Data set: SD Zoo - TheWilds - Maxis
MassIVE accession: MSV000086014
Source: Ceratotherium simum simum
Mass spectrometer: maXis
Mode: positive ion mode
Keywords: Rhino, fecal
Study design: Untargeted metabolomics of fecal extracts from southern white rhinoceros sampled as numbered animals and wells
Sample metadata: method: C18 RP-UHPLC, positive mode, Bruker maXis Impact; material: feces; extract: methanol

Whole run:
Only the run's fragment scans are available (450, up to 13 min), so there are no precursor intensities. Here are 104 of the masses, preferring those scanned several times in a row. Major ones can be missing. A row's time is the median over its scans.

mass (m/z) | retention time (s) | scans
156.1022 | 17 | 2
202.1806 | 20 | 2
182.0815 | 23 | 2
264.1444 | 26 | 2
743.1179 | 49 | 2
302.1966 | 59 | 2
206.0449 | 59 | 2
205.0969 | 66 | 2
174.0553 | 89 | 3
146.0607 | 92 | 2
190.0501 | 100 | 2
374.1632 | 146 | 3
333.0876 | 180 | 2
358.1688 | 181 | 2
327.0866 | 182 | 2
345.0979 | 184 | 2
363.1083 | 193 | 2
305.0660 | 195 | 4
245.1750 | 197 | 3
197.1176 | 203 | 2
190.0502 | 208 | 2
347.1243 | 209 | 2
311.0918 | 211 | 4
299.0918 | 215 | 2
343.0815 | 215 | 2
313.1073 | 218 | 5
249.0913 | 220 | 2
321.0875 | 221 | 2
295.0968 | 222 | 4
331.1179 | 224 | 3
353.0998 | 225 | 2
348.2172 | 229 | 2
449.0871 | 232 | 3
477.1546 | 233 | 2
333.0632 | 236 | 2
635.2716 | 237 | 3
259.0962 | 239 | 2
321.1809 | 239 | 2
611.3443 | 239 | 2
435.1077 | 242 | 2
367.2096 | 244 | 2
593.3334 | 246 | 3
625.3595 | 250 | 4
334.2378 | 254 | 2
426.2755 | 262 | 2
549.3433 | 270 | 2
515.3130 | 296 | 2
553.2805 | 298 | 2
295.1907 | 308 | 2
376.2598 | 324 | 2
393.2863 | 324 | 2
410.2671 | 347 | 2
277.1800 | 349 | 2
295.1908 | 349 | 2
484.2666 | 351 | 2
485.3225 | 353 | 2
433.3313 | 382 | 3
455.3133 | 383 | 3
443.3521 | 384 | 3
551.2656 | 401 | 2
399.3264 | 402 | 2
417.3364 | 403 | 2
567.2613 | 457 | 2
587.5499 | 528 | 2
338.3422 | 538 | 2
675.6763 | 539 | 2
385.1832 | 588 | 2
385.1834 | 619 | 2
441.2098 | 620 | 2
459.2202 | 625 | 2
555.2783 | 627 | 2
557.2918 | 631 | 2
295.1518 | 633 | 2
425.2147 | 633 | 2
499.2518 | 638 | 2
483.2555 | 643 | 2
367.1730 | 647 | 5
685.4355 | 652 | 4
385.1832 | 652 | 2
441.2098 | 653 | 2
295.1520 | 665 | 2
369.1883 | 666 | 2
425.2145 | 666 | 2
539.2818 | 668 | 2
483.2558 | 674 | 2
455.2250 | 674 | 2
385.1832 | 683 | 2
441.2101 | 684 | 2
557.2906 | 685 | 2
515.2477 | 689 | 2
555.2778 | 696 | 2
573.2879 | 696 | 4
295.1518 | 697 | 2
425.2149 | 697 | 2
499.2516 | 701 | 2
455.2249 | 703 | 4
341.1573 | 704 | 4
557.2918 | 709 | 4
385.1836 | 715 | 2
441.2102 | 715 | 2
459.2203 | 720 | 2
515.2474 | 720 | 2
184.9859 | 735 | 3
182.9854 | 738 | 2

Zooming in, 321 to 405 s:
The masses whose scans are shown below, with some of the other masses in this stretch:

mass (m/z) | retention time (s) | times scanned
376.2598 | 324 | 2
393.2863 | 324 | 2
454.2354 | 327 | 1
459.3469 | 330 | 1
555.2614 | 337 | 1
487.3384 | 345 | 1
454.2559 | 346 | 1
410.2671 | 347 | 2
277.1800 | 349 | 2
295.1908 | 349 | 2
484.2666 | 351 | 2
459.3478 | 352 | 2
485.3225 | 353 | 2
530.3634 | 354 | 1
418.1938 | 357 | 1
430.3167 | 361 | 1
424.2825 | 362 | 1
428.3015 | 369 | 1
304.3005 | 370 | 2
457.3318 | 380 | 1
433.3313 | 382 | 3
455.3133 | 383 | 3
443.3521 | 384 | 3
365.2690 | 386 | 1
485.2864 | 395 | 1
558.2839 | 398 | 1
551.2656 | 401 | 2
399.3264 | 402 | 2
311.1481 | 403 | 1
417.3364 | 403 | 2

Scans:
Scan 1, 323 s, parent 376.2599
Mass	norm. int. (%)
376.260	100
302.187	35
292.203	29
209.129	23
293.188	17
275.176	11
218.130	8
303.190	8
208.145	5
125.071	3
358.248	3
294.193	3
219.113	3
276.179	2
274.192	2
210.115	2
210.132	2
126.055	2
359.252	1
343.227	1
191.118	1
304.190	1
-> Likely CC(C)(C)C(=O)Nc1cc(NC(=O)C(C)(C)C)cc(NC(=O)C(C)(C)C)c1 (C21H33N3O3, [M+H]+). Class: Benzene and substituted derivatives.
Ranked candidates for C21H33N3O3 [M+H]+: 71% CC(C)(C)C(=O)Nc1cc(NC(=O)C(C)(C)C)cc(NC(=O)C(C)(C)C)c1; 29% not listed
Annotated peaks: 376.260 = C21H34N3O3+ precursor; 358.248 = C21H32N3O2+ (H2O lost); 302.187 = C17H24N3O2+ (C4H10O lost); 293.188 = C16H25N2O3+ (C5H9N lost); 292.203 = C16H26N3O2+ (*Nc1cc(NC(=O)C(C)(C)C)cc(NC(=O)C(C)(C)C)c1); 275.176 = C16H23N2O2+ (*c1cc(NC(=O)C(C)(C)C)cc(NC(=O)C(C)(C)C)c1); 274.192 = C16H24N3O+; 219.113 = C12H15N2O2+; 218.130 = C12H16N3O+; 209.129 = C11H17N2O2+; 208.145 = C11H18N3O+; 126.055 = C6H8NO2+; 125.071 = C6H9N2O+

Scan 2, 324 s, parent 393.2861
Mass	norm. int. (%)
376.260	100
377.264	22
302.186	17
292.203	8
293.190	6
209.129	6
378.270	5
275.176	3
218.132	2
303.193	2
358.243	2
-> Appears at about the same time as scan 1, and the two masses fit one molecule, C21H33N3O3, as [M+H]+ there and [M+NH4]+ here. [M+NH4]+ of C21H33N3O3; best candidate, uncertain: CC(C)(C)C(=O)Nc1cc(NC(=O)C(C)(C)C)cc(NC(=O)C(C)(C)C)c1. Class: Benzene and substituted derivatives.
Ranked candidates for C21H33N3O3 [M+NH4]+: 67% CC(C)(C)C(=O)Nc1cc(NC(=O)C(C)(C)C)cc(NC(=O)C(C)(C)C)c1; 5% N-[3,5-bis(2-methylbutanoylamino)phenyl]-2-methylbutanamide, CCC(C)C(=O)Nc1cc(NC(=O)C(C)CC)cc(NC(=O)C(C)CC)c1; 28% not listed
Annotated peaks: 376.260 = C21H34N3O3+ (NH3 lost); 292.203 = C16H26N3O2+; 209.129 = C11H17N2O2+

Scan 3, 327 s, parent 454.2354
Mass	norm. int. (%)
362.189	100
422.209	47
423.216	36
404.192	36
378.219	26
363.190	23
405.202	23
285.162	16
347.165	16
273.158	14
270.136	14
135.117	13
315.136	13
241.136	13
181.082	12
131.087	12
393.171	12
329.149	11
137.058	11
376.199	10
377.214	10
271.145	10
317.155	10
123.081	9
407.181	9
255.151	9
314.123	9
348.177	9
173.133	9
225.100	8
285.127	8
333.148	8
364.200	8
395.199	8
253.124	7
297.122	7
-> Neutral losses: CH4O to 422.209. Low-mass fragments fit 173.133 C13H17+, 135.117 C10H15+, 131.087 C10H11+.

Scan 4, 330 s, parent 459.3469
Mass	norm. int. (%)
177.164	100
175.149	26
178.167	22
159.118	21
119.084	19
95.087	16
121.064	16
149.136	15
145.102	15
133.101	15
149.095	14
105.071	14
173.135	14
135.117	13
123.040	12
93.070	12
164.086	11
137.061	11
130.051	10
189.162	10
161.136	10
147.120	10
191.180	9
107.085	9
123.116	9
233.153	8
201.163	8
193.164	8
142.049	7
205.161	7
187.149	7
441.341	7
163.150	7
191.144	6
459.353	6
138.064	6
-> Ion C29H47O4+, likely [M+H]+ of C29H46O4; structure open.
Annotated peaks: 459.353 = C29H47O4+ precursor; 233.153 = C15H21O2+; 191.180 = C14H23+; 191.144 = C13H19O+; 187.149 = C14H19+; 177.164 = C13H21+; 175.149 = C13H19+; 159.118 = C12H15+; 145.102 = C11H13+; 137.061 = C8H9O2+; 135.117 = C10H15+; 133.101 = C10H13+; 107.085 = C8H11+; 105.071 = C8H9+; 95.087 = C7H11+; 93.070 = C7H9+

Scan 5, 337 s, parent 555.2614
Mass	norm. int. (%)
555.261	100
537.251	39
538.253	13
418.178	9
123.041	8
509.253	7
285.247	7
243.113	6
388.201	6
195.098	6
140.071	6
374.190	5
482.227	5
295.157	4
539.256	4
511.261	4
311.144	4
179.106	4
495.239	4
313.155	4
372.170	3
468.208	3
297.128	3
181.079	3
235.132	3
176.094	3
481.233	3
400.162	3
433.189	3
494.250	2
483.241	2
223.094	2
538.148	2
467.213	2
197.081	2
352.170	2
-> Tentative composition C32H35N4O5+.
Annotated peaks: 555.261 = C32H35N4O5+ precursor; 537.251 = C32H33N4O4+ (H2O lost); 509.253 = C31H33N4O3+ (CH2O2 lost); 495.239 = C30H31N4O3+ (C2H4O2 lost); 483.241 = C29H31N4O3+ (C3H4O2 lost); 433.189 = C24H25N4O4+; 418.178 = C24H24N3O4+; 388.201 = C24H26N3O2+; 372.170 = C23H22N3O2+; 352.170 = C25H22NO+; 313.155 = C18H21N2O3+; 311.144 = C23H19O+; 297.128 = C22H17O+; 295.157 = C17H19N4O+; 243.113 = C14H15N2O2+; 197.081 = C10H13O4+; 195.098 = C6H15N2O5+; 140.071 = C7H10NO2+

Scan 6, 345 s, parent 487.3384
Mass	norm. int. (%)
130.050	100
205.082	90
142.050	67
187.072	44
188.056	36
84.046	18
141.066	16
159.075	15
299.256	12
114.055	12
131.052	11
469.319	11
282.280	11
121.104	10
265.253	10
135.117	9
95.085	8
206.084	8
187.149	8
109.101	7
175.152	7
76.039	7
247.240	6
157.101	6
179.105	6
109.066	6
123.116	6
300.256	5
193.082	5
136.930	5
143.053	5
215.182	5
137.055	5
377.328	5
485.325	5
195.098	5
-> Ion C25H47N2O7+, likely [M+H]+ of C25H46N2O7; structure open.
Ranked candidates for C25H46N2O7 [M+H]+: 17% CCCCCCC(O)CCCCCCCCCCC(=O)NC(CCC(=O)NCC(=O)O)C(=O)O (in silico); 83% not listed
Annotated peaks: 377.328 = C21H45O5+; 282.280 = C18H36NO+; 265.253 = C18H33O+; 205.082 = C7H13N2O5+; 195.098 = C6H15N2O5+; 193.082 = C6H13N2O5+; 188.056 = C7H10NO5+; 187.149 = C14H19+; 187.072 = C7H11N2O4+; 157.101 = C12H13+; 142.050 = C6H8NO3+; 141.066 = C6H9N2O2+; 137.055 = C3H9N2O4+; 135.117 = C10H15+; 130.050 = C5H8NO3+; 114.055 = C5H8NO2+; 109.101 = C8H13+; 95.085 = C7H11+; 84.046 = C4H6NO+; 76.039 = C2H6NO2+

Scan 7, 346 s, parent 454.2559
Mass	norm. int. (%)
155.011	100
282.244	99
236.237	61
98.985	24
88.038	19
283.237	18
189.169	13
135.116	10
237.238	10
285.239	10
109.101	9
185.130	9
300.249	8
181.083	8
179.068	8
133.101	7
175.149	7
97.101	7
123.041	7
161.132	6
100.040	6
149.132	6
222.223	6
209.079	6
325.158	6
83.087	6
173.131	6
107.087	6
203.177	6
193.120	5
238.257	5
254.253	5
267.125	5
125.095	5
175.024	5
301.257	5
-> Tentatively the lipid LPS O-14:1 (C20H40NO8P, [M+H]+).
Annotated peaks: 325.158 = C17H26O4P+; 282.244 = C17H32NO2+; 236.237 = C16H30N+; 222.223 = C15H28N+; 175.149 = C13H19+; 161.132 = C12H17+; 155.011 = C3H8O5P+; 149.132 = C11H17+; 133.101 = C10H13+; 109.101 = C8H13+; 100.040 = C4H6NO2+; 98.985 = H4O4P+; 97.101 = C7H13+

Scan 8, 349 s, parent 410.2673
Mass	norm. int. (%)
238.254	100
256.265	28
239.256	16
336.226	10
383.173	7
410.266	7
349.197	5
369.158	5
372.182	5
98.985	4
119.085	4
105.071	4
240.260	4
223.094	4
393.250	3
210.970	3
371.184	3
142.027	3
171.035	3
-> Likely the lipid LPE O-14:1 (C19H40NO6P, [M+H]+). This scan alone may not settle the call.
Annotated peaks: 410.266 = C19H41NO6P+ precursor; 256.265 = C16H34NO+; 238.254 = C16H32N+; 105.071 = C8H9+; 98.985 = H4O4P+

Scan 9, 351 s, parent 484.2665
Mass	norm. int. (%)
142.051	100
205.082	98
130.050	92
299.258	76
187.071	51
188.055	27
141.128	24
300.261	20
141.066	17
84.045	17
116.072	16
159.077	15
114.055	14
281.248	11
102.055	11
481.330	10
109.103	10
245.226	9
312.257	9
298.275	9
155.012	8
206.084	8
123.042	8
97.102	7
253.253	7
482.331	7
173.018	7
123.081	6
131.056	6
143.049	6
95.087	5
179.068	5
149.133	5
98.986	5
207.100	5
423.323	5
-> Tentatively the lipid LPS 15:0 (C21H42NO9P, [M+H]+). This scan alone may not settle the call.
Annotated peaks: 299.258 = C18H35O3+; 298.275 = C18H36NO2+; 281.248 = C18H33O2+; 253.253 = C17H33O+; 245.226 = C18H29+; 188.055 = C7H10NO5+; 149.133 = C11H17+; 143.049 = C10H7O+; 142.051 = C6H8NO3+; 141.128 = C9H17O+; 130.050 = C5H8NO3+; 123.081 = C8H11O+; 114.055 = C5H8NO2+; 102.055 = C4H8NO2+; 97.102 = C7H13+; 84.045 = C4H6NO+

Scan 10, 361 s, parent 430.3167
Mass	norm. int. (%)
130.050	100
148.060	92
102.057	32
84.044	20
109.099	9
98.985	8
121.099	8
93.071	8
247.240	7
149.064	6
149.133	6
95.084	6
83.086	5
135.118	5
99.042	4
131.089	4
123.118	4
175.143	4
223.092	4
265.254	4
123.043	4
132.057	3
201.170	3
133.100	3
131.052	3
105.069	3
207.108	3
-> [M+H]+ of C23H43NO6; a weak lead is 2-(12-hydroxyoctadecanoylamino)pentanedioic acid, CCCCCCC(O)CCCCCCCCCCC(=O)NC(CCC(=O)O)C(=O)O or something close to it.
Ranked candidates for C23H43NO6 [M+H]+: 33% 2-(12-hydroxyoctadecanoylamino)pentanedioic acid, CCCCCCC(O)CCCCCCCCCCC(=O)NC(CCC(=O)O)C(=O)O; 6% 3-hydroxyoctadecanoyl glutamic acid, CCCCCCCCCCCCCCCC(O)CC(=O)NC(CCC(=O)O)C(=O)O (in silico); 61% not listed
Annotated peaks: 149.133 = C11H17+; 148.060 = C5H10NO4+; 135.118 = C10H15+; 130.050 = C5H8NO3+; 123.118 = C9H15+; 93.071 = C7H9+; 84.044 = C4H6NO+; 83.086 = C6H11+

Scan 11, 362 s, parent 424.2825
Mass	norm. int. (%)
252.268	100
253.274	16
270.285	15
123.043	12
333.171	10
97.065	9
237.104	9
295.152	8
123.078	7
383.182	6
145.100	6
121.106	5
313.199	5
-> Tentative composition C20H43NO6P+. This scan alone may not settle the call.
Annotated peaks: 252.268 = C17H34N+; 97.065 = C6H9O+

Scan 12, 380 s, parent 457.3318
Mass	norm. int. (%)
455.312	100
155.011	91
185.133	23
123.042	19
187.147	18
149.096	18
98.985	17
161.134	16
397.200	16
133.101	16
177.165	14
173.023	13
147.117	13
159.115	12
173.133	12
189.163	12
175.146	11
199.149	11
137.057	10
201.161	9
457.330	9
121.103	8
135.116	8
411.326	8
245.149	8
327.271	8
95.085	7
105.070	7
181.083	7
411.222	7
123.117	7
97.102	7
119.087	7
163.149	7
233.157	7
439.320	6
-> Composition C29H45O4+; not identified further. This scan alone may not settle the call.

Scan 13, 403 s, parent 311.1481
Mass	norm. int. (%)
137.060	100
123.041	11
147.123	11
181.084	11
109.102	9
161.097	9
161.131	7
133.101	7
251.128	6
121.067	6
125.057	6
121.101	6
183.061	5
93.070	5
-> Low-mass fragments fit 121.101 C9H13+, 109.102 C8H13+, 93.070 C7H9+.

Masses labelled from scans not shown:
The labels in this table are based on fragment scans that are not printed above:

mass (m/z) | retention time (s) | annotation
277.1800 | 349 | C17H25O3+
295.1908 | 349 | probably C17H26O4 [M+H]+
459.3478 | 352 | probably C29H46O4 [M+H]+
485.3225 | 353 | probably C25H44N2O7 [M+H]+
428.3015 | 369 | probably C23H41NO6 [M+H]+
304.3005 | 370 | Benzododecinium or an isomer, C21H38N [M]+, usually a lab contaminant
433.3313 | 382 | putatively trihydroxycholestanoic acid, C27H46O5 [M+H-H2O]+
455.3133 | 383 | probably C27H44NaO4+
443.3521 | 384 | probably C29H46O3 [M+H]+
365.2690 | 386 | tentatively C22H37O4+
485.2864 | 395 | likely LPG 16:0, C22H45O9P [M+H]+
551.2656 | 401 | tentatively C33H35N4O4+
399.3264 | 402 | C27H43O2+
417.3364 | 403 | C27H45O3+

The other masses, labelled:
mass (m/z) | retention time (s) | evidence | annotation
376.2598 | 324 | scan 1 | likely CC(C)(C)C(=O)Nc1cc(NC(=O)C(C)(C)C)cc(NC(=O)C(C)(C)C)c1, C21H33N3O3 [M+H]+, usually a lab contaminant
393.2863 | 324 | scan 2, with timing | probably [M+NH4]+ of the molecule that gives 376.2598 (C21H33N3O3), usually a lab contaminant
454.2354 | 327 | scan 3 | not assigned
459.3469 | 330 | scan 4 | probably C29H46O4 [M+H]+
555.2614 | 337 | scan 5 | tentatively C32H35N4O5+
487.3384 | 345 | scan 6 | probably C25H46N2O7 [M+H]+
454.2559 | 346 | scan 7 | tentatively LPS O-14:1, C20H40NO8P [M+H]+
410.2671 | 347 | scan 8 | likely LPE O-14:1, C19H40NO6P [M+H]+
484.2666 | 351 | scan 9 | tentatively LPS 15:0, C21H42NO9P [M+H]+
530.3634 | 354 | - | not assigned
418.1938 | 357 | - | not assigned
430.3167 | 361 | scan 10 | tentatively 2-(12-hydroxyoctadecanoylamino)pentanedioic acid or an isomer, C23H43NO6 [M+H]+
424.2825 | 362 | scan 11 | tentatively C20H43NO6P+
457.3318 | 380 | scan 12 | probably C29H45O4+
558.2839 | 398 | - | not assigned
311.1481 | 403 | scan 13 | not assigned

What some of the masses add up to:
- At 324 s, 2 masses probably come from one molecule, likely CC(C)(C)C(=O)Nc1cc(NC(=O)C(C)(C)C)cc(NC(=O)C(C)(C)C)c1 (C21H33N3O3), usually a lab contaminant: 376.2598 [M+H]+ and 393.2863 [M+NH4]+.